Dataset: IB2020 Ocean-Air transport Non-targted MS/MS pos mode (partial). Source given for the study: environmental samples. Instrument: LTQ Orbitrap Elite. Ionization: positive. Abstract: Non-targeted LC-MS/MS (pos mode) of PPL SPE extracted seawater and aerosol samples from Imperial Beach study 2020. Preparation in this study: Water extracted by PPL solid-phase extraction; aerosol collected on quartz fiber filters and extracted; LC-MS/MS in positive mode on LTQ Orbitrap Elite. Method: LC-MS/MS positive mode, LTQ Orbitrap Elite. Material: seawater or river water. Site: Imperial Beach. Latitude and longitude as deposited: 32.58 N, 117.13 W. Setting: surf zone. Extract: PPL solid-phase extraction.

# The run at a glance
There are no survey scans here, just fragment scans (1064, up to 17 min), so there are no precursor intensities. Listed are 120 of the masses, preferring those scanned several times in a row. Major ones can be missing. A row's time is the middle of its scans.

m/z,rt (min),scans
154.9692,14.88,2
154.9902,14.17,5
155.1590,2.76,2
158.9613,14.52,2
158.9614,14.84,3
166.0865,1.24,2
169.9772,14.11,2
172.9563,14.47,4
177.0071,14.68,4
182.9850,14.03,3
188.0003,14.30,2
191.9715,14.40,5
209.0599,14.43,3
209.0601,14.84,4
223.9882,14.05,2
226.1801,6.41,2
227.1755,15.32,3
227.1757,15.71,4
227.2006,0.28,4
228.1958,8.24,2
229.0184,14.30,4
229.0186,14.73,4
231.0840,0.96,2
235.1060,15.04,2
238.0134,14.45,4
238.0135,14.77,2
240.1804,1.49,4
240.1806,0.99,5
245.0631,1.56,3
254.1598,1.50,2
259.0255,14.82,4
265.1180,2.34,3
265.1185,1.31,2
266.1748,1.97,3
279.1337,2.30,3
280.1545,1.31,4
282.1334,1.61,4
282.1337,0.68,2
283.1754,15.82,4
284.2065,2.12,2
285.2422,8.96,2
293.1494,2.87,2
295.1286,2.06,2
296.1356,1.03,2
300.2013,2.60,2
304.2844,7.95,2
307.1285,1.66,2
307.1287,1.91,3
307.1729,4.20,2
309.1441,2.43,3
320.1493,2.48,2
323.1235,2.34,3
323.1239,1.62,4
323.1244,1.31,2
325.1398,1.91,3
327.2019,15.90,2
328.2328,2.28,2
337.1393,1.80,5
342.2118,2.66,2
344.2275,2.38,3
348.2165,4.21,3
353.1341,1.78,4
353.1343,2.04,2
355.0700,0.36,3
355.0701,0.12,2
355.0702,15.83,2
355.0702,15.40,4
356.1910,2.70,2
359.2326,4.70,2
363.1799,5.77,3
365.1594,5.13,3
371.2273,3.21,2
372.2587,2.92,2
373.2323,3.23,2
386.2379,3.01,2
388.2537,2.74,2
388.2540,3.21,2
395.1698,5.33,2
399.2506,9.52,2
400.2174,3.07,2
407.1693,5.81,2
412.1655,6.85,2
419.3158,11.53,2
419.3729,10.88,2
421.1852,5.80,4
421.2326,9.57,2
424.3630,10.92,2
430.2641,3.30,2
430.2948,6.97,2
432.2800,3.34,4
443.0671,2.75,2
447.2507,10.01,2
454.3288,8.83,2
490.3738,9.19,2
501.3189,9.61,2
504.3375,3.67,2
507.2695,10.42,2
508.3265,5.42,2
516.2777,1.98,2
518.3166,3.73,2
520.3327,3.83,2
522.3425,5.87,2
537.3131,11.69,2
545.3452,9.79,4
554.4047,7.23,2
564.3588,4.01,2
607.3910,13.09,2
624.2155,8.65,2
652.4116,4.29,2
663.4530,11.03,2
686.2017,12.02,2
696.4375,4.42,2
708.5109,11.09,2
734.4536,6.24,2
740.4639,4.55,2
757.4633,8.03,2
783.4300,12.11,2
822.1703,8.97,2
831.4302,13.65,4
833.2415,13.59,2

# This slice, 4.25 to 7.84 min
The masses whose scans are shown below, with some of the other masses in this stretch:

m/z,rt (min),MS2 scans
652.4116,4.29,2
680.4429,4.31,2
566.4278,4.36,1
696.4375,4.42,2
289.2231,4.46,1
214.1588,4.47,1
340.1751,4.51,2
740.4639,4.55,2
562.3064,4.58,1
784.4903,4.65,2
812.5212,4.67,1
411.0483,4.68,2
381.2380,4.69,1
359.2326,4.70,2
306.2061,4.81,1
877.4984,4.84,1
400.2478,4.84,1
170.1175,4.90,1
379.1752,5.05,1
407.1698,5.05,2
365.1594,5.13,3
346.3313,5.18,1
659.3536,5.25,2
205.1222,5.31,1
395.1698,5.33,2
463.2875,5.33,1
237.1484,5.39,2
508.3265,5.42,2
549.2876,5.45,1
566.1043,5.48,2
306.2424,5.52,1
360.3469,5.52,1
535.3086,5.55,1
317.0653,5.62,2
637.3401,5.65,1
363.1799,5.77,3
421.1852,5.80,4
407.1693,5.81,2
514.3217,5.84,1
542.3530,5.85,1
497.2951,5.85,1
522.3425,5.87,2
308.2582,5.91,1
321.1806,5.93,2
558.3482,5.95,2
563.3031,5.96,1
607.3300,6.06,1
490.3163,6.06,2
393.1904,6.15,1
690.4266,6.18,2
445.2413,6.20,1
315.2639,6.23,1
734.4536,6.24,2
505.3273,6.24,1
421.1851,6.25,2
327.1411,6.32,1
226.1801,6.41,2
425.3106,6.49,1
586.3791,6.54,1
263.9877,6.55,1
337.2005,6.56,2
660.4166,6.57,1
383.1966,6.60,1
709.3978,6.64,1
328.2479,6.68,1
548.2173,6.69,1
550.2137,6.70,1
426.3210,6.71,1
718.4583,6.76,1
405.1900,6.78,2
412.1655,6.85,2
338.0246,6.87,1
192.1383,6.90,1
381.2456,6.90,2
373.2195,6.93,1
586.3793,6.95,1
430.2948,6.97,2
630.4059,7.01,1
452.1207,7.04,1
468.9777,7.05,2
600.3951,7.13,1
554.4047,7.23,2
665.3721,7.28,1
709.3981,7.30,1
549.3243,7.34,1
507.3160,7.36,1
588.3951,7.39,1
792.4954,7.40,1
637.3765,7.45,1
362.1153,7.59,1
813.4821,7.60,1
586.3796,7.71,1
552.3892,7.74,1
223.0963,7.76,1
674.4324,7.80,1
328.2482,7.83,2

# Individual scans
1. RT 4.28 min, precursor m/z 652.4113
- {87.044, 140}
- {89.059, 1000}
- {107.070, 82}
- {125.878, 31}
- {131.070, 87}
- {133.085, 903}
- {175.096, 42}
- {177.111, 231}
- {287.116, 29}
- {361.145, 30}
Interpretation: [M+NH4]+ of C28H58O15, probably HO-PEG14-OH, OCCOCCOCCOCCOCCOCCOCCOCCOCCOCCOCCOCCOCCOCCO. Class: Organooxygen compounds.
Ranked candidates for C28H58O15 [M+NH4]+:
- HO-PEG14-OH, OCCOCCOCCOCCOCCOCCOCCOCCOCCOCCOCCOCCOCCOCCO 0.84
- not listed 0.16
Annotated peaks:
- m/z 177.111 C8H17O4+
- m/z 175.096 C8H15O4+
- m/z 133.085 C6H13O3+
- m/z 131.070 C6H11O3+
- m/z 107.070 C4H11O3+
- m/z 89.059 C4H9O2+
- m/z 87.044 C4H7O2+

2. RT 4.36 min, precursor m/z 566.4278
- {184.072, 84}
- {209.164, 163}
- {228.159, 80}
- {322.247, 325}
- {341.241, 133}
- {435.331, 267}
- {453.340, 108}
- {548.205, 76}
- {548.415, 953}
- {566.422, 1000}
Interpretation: Ion C30H56N5O5+, likely [M+H]+ of C30H55N5O5; structure open.
Ranked candidates for C30H55N5O5 [M+H]+:
- O=C1CCCCCNC(=O)CCCCCNC(=O)CCCCCNC(=O)CCCCCNC(=O)CCCCCN1 0.45
- not listed 0.55
Annotated peaks:
- m/z 566.422 C30H56N5O5+ (precursor)
- m/z 548.415 C30H54N5O4+ (H2O lost)
- m/z 435.331 C24H43N4O3+
- m/z 341.241 C18H33N2O4+
- m/z 322.247 C18H32N3O2+
- m/z 228.159 C12H22NO3+
- m/z 209.164 C12H21N2O+

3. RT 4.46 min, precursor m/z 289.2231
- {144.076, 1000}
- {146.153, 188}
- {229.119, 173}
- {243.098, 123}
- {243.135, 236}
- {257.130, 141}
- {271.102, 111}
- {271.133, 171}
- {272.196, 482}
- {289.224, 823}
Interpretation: Neutral losses: NH3 to 272.196. Formula candidates: C13H29N4O3+, score 0.72. Top candidate: [M+H]+ of C13H28N4O3. Under C13H29N4O3+: assigned ions: 272.196 C13H26N3O3+, 146.153 C8H20NO+, 144.076 C5H10N3O2+. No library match.

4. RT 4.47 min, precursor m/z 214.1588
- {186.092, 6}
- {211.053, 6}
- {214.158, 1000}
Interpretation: Composition C15H20N+; not identified further. Another ion of the same compound would help confirm this.

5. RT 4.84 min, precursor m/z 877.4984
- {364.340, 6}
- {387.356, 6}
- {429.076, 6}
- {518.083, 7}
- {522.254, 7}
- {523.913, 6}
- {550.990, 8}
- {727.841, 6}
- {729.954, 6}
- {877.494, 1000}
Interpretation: Best ion formula, uncertain: C38H78NaO20+. Another ion of the same compound would help confirm this.

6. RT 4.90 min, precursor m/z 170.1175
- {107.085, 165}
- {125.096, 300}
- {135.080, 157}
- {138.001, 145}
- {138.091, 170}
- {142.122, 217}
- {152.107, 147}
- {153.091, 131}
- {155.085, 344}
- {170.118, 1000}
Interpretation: Neutral losses: CO to 142.122, CH4O to 138.091, H2O + NH3 to 135.080, CH3NO to 125.096. Small ions: 142.122 C8H16NO+, 138.091 C8H12NO+, 125.096 C8H13O+, 107.085 C8H11+. No formula scored well. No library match.

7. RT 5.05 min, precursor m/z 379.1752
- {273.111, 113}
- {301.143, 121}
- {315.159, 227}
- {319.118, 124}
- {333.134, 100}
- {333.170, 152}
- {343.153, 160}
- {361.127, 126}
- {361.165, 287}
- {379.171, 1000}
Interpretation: Neutral losses: 2 H2O to 343.153, CH2O2 + H2O to 315.159. Formula candidates: C21H23N4O3+, score 0.14. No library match.

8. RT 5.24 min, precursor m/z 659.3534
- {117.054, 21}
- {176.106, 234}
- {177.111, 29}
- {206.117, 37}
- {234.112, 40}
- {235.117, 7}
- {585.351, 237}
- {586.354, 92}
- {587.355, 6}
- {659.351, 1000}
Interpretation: Neutral losses: C2H2O3 to 585.351. Small ions: 117.054 C5H9O3+. No formula scored well. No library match.

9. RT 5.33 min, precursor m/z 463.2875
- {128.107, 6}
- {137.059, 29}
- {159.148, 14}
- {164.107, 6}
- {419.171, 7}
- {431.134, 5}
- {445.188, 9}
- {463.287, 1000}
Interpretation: Composition C21H44NaO9+; not identified further. Another ion of the same compound would help confirm this.

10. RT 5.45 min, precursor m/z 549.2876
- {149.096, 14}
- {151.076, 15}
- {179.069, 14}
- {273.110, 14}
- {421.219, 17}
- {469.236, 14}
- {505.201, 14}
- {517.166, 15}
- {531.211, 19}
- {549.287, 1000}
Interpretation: Composition C24H46NaO12+; not identified further. Another ion of the same compound would help confirm this.
Annotated peaks:
- m/z 549.287 C24H46NaO12+ (precursor)
- m/z 273.110 C16H17O4+
- m/z 179.069 C10H11O3+
- m/z 151.076 C9H11O2+
- m/z 149.096 C10H13O+

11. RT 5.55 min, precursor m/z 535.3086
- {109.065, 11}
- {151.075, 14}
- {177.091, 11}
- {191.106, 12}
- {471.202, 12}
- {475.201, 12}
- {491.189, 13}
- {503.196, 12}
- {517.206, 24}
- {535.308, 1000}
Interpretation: Ion C24H48NaO11+, likely [M+Na]+ of C24H48O11; structure open. Another ion of the same compound would help confirm this.
Annotated peaks:
- m/z 535.308 C24H48NaO11+ (precursor)
- m/z 191.106 C12H15O2+
- m/z 177.091 C11H13O2+
- m/z 151.075 C9H11O2+
- m/z 109.065 C7H9O+

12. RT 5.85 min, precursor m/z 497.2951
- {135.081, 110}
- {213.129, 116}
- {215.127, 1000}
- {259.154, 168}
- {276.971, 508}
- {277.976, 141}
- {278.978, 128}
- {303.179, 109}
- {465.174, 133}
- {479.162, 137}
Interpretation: Best ion formula, uncertain: C23H45O11+. This scan alone may not settle the call.
Ranked candidates for C23H44O11 [M+H]+:
- C#CCOCCOCCOCCOCCOCCOCCOCCOCCOCCOCCO 0.14
- not listed 0.86
Annotated peaks:
- m/z 303.179 C15H27O6+
- m/z 259.154 C13H23O5+
- m/z 215.127 C11H19O4+
- m/z 135.081 C9H11O+

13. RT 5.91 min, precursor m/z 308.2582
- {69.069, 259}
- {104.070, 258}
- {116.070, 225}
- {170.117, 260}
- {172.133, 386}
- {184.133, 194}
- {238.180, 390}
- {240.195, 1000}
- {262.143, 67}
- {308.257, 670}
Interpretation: Best ion formula, uncertain: C19H34NO2+.
Annotated peaks:
- m/z 308.257 C19H34NO2+ (precursor)
- m/z 240.195 C14H26NO2+ (C5H8 lost)
- m/z 238.180 C14H24NO2+ (C5H10 lost)
- m/z 184.133 C10H18NO2+
- m/z 172.133 C9H18NO2+
- m/z 170.117 C9H16NO2+
- m/z 116.070 C5H10NO2+
- m/z 104.070 C4H10NO2+
- m/z 69.069 C5H9+

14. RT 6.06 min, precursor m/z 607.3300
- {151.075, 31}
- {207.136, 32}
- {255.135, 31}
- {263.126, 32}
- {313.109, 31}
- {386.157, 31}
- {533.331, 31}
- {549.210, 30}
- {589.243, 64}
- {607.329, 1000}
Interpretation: Composition C27H52NaO13+; not identified further. Another ion of the same compound would help confirm this.

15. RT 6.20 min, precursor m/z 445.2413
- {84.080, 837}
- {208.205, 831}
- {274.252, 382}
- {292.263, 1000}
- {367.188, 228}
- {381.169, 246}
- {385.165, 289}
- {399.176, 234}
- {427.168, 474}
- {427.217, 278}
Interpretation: Small ions: 84.080 C5H10N+. Possible markers: 84.080 (lysine or pipecolate immonium). No formula scored well. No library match.

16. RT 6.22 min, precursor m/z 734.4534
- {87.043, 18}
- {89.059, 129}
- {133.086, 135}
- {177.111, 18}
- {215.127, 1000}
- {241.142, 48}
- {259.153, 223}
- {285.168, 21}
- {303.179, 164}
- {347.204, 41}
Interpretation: Ion C33H68NO16+, likely [M+NH4]+ of C33H64O16; structure open.
Annotated peaks:
- m/z 347.204 C17H31O7+
- m/z 303.179 C15H27O6+
- m/z 259.153 C13H23O5+
- m/z 241.142 C13H21O4+
- m/z 215.127 C11H19O4+
- m/z 133.086 C6H13O3+
- m/z 89.059 C4H9O2+

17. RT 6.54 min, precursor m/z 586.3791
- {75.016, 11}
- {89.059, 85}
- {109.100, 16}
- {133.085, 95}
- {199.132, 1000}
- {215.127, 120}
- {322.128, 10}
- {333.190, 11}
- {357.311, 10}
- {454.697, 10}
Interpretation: Ion C27H56NO12+, likely [M+NH4]+ of C27H52O12; structure open.
Annotated peaks:
- m/z 215.127 C11H19O4+
- m/z 199.132 C11H19O3+
- m/z 133.085 C6H13O3+
- m/z 89.059 C4H9O2+

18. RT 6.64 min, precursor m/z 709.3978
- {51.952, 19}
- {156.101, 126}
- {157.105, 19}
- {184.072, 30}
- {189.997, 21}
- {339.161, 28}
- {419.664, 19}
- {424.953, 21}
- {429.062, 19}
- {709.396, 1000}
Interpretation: Composition C32H62NaO15+; not identified further. Another ion of the same compound would help confirm this.

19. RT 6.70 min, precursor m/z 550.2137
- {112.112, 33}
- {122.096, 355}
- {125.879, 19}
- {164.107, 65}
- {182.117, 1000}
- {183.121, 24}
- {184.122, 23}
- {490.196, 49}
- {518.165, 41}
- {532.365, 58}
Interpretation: Small ions: 164.107 C10H14NO+, 122.096 C8H12N+. No formula scored well. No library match.

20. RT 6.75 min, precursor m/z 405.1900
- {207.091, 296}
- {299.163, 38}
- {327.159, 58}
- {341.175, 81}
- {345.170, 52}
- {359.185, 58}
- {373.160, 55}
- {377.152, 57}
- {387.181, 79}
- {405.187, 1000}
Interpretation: Composition C22H29O7+; not identified further. This scan alone may not settle the call.

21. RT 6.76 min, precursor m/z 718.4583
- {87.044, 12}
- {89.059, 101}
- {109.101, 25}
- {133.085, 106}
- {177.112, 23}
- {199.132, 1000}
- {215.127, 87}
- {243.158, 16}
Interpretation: Ion C33H68NO15+, likely [M+NH4]+ of C33H64O15; structure open.
Annotated peaks:
- m/z 215.127 C11H19O4+
- m/z 199.132 C11H19O3+
- m/z 133.085 C6H13O3+
- m/z 89.059 C4H9O2+

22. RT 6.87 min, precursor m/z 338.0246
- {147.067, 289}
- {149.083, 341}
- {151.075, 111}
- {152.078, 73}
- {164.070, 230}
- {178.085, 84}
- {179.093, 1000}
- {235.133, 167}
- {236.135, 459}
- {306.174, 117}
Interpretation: No formula scored well. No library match.

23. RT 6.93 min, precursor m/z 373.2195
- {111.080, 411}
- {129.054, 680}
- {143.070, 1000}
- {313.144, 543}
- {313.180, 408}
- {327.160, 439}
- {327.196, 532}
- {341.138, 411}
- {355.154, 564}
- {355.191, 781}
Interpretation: Small ions: 143.070 C7H11O3+, 129.054 C6H9O3+, 111.080 C7H11O+. No formula scored well. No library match.

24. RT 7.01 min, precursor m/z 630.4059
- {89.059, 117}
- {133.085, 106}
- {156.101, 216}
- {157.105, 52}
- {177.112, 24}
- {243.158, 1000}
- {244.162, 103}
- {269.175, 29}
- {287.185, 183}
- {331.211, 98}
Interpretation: Composition C29H60NO13+; not identified further.
Annotated peaks:
- m/z 331.211 C17H31O6+
- m/z 287.185 C15H27O5+
- m/z 243.158 C13H23O4+
- m/z 156.101 C8H14NO2+
- m/z 133.085 C6H13O3+
- m/z 89.059 C4H9O2+

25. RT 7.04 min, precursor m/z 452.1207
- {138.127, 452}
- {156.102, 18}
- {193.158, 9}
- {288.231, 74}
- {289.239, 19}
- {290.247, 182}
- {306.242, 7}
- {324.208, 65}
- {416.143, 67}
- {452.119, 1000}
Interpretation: Neutral losses: HCl to 416.143. Small ions: 138.127 C9H16N+. No formula scored well. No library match.

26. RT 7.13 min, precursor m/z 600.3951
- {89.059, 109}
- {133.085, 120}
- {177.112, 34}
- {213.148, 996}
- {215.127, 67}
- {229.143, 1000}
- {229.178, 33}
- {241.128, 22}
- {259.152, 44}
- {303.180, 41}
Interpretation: Ion C28H58NO12+, likely [M+NH4]+ of C28H54O12; structure open.
Annotated peaks:
- m/z 259.152 C13H23O5+
- m/z 229.143 C12H21O4+
- m/z 215.127 C11H19O4+
- m/z 213.148 C12H21O3+
- m/z 133.085 C6H13O3+
- m/z 89.059 C4H9O2+

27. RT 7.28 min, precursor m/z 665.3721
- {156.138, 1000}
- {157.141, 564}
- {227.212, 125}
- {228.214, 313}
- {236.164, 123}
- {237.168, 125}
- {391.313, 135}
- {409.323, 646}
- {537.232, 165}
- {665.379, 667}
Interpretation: Small ions: 156.138 C9H18NO+. No formula scored well. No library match.

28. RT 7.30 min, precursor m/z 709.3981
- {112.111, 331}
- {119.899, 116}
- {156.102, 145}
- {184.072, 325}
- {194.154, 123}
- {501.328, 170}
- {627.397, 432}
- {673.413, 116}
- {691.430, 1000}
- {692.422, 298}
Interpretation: Small ions: 156.102 C8H14NO2+, 112.111 C7H14N+. No formula scored well. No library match.

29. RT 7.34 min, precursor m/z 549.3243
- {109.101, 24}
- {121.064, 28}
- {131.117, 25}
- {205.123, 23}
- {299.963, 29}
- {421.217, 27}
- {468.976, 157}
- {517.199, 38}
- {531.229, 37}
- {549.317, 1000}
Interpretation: Small ions: 131.117 C6H15N2O+, 109.101 C8H13+. No formula scored well. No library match.

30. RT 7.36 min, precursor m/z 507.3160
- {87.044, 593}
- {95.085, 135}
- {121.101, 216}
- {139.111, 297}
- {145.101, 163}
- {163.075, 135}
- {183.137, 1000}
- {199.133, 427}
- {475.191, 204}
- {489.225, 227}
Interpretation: Formula candidates: C25H47O10+, score 0.75. Top candidate: [M+H]+ of C25H46O10. Under C25H47O10+: assigned ions: 199.133 C11H19O3+, 183.137 C11H19O2+, 163.075 C10H11O2+, 145.101 C11H13+, 139.111 C9H15O+, 121.101 C9H13+, 95.085 C7H11+, 87.044 C4H7O2+. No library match.

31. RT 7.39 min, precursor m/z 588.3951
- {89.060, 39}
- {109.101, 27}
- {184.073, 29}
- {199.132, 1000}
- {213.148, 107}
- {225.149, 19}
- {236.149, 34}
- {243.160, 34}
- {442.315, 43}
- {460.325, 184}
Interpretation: Ion C27H58NO12+, likely [M+NH4]+ of C27H54O12; structure open.
Annotated peaks:
- m/z 460.325 C24H46NO7+
- m/z 442.315 C24H44NO6+
- m/z 213.148 C12H21O3+
- m/z 199.132 C11H19O3+

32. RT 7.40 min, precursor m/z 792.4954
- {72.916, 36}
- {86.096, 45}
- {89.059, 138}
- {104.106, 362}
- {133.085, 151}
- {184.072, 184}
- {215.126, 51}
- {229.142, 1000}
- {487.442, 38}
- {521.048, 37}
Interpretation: Best ion formula, uncertain: C36H74NO17+. This scan alone may not settle the call.
Annotated peaks:
- m/z 229.142 C12H21O4+
- m/z 215.126 C11H19O4+
- m/z 133.085 C6H13O3+
- m/z 89.059 C4H9O2+

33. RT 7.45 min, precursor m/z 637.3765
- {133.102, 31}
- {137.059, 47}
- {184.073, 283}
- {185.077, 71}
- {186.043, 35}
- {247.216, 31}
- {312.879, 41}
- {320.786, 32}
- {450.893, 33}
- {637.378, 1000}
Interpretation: Small ions: 137.059 C8H9O2+. No formula scored well. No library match.

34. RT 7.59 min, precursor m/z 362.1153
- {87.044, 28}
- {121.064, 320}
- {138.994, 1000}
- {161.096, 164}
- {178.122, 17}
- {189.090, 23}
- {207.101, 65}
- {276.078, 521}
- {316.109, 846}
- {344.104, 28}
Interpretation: Putatively bezafibrate (C19H20ClNO4, [M+H]+): CC(C)(Oc1ccc(CCNC(=O)c2ccc(Cl)cc2)cc1)C(=O)O.
Annotated peaks:
- m/z 344.104 C19H19ClNO3+ (H2O lost)
- m/z 316.109 C18H19ClNO2+ (CH2O2 lost)
- m/z 276.078 C15H15ClNO2+ (C4H6O2 lost)
- m/z 207.101 C12H15O3+
- m/z 189.090 C12H13O2+
- m/z 161.096 C11H13O+
- m/z 138.994 C7H4ClO+
- m/z 121.064 C8H9O+
- m/z 87.044 C4H7O2+

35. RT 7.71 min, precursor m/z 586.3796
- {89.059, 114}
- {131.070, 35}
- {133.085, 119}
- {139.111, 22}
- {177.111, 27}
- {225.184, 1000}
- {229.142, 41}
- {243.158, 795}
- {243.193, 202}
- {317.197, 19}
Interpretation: Ion C27H56NO12+, likely [M+NH4]+ of C27H52O12; structure open.
Annotated peaks:
- m/z 243.158 C13H23O4+
- m/z 229.142 C12H21O4+
- m/z 225.184 C14H25O2+
- m/z 133.085 C6H13O3+
- m/z 89.059 C4H9O2+

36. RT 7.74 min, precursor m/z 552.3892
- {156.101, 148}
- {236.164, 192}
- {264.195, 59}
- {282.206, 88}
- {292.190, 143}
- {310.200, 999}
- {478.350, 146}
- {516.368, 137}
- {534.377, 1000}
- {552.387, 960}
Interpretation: Best ion formula, uncertain: C31H54NO7+.
Annotated peaks:
- m/z 552.387 C31H54NO7+ (precursor)
- m/z 534.377 C31H52NO6+ (H2O lost)
- m/z 516.368 C31H50NO5+ (2 H2O lost)
- m/z 478.350 C28H48NO5+ (C3H6O2 lost)
- m/z 310.200 C17H28NO4+
- m/z 292.190 C17H26NO3+
- m/z 282.206 C16H28NO3+
- m/z 264.195 C16H26NO2+
- m/z 236.164 C14H22NO2+
- m/z 156.101 C8H14NO2+

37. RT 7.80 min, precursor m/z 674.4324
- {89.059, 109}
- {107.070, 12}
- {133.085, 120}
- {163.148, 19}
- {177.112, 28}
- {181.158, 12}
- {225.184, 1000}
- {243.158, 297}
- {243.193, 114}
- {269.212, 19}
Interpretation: Ion C31H64NO14+, likely [M+NH4]+ of C31H60O14; structure open. This scan alone may not settle the call.
Annotated peaks:
- m/z 243.193 C14H27O3+
- m/z 243.158 C13H23O4+
- m/z 225.184 C14H25O2+
- m/z 133.085 C6H13O3+
- m/z 89.059 C4H9O2+

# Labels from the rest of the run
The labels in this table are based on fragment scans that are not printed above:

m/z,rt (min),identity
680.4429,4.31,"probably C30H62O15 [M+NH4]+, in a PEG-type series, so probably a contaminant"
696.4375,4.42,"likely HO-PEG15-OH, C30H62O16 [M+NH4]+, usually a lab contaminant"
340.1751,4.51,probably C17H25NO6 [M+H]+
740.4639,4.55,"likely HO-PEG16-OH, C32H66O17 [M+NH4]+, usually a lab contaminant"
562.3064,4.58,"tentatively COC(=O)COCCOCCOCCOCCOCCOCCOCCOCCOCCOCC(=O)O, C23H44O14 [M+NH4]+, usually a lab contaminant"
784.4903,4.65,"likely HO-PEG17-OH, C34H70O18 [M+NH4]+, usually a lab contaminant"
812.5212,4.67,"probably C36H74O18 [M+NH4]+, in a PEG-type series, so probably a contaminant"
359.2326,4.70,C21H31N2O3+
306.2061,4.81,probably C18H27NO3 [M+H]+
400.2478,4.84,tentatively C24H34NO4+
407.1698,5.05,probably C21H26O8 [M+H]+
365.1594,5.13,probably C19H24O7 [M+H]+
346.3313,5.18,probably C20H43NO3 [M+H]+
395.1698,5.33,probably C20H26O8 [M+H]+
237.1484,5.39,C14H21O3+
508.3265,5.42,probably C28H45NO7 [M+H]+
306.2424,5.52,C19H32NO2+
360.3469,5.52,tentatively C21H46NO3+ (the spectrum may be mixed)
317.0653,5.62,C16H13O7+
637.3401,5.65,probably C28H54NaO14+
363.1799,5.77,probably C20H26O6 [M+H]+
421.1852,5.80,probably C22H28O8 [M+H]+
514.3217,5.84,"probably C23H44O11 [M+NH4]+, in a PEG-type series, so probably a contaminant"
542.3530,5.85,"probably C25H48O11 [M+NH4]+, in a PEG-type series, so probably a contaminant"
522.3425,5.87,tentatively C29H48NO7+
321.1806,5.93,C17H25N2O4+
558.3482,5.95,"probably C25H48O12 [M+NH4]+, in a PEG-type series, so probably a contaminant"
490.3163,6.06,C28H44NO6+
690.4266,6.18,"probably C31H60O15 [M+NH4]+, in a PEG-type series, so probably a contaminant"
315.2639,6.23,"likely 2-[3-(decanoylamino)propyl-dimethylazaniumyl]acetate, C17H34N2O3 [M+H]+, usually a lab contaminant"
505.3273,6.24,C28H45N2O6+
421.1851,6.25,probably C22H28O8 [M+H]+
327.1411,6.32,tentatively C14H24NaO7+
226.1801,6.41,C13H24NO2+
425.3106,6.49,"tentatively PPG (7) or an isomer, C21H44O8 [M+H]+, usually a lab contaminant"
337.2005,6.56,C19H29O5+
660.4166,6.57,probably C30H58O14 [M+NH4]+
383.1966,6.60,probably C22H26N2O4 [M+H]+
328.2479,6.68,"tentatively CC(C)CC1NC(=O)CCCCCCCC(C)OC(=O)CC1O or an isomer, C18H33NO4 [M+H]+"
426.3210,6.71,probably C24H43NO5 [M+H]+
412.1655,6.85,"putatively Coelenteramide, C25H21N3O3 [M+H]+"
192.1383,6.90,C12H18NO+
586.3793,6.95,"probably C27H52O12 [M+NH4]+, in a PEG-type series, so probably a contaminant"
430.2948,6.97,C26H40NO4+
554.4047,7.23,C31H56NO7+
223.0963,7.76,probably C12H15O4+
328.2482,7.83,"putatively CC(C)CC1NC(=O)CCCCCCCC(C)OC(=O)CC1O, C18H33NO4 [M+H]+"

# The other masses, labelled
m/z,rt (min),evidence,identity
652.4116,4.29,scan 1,"likely HO-PEG14-OH, C28H58O15 [M+NH4]+, usually a lab contaminant"
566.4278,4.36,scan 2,probably C30H55N5O5 [M+H]+
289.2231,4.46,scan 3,unknown
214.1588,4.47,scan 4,probably C15H20N+
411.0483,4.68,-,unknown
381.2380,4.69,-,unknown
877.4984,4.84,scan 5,tentatively C38H78NaO20+
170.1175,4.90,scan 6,unknown
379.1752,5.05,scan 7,unknown
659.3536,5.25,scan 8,unknown
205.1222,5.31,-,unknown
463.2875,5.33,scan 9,probably C21H44NaO9+
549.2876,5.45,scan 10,probably C24H46NaO12+
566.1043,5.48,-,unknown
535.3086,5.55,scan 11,probably C24H48O11 [M+Na]+
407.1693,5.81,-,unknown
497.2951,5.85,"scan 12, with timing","probably [M+H]+ of the molecule that gives 514.3217 (C23H44O11), in a PEG-type series, so probably a contaminant"
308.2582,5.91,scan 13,tentatively C19H34NO2+
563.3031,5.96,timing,"probably [M+Na]+ of the molecule that gives 558.3482 (C25H48O12), in a PEG-type series, so probably a contaminant"
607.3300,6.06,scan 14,probably C27H52NaO13+
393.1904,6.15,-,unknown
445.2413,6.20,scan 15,unknown
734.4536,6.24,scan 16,"probably C33H64O16 [M+NH4]+, in a PEG-type series, so probably a contaminant"
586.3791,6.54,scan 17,"probably C27H52O12 [M+NH4]+, in a PEG-type series, so probably a contaminant"
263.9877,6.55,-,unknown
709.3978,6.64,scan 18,probably C32H62NaO15+
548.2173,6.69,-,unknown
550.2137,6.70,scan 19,unknown
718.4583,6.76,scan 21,probably C33H64O15 [M+NH4]+
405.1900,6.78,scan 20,probably C22H29O7+
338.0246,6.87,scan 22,unknown
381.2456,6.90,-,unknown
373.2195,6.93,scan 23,unknown
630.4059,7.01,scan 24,"C29H60NO13+, in a PEG-type series, so probably a contaminant"
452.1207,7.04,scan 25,unknown
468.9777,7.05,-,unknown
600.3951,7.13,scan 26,probably C28H54O12 [M+NH4]+
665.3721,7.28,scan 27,unknown
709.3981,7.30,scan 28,unknown
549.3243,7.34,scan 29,unknown
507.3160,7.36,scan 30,unknown
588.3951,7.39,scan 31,probably C27H54O12 [M+NH4]+
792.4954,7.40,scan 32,tentatively C36H74NO17+
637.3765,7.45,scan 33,unknown
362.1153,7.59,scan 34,"putatively bezafibrate, C19H20ClNO4 [M+H]+"
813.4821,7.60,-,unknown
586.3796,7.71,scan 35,probably C27H52O12 [M+NH4]+
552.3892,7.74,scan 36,tentatively C31H54NO7+
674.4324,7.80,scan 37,probably C31H60O14 [M+NH4]+

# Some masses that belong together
- At 5.84 min, 2 masses probably come from one molecule, C23H44O11, in a PEG-type series, so probably a contaminant: 514.3217 [M+NH4]+ and 497.2951 [M+H]+.
- At 5.95 min, 2 masses probably come from one molecule, C25H48O12, in a PEG-type series, so probably a contaminant: 558.3482 [M+NH4]+ and 563.3031 [M+Na]+.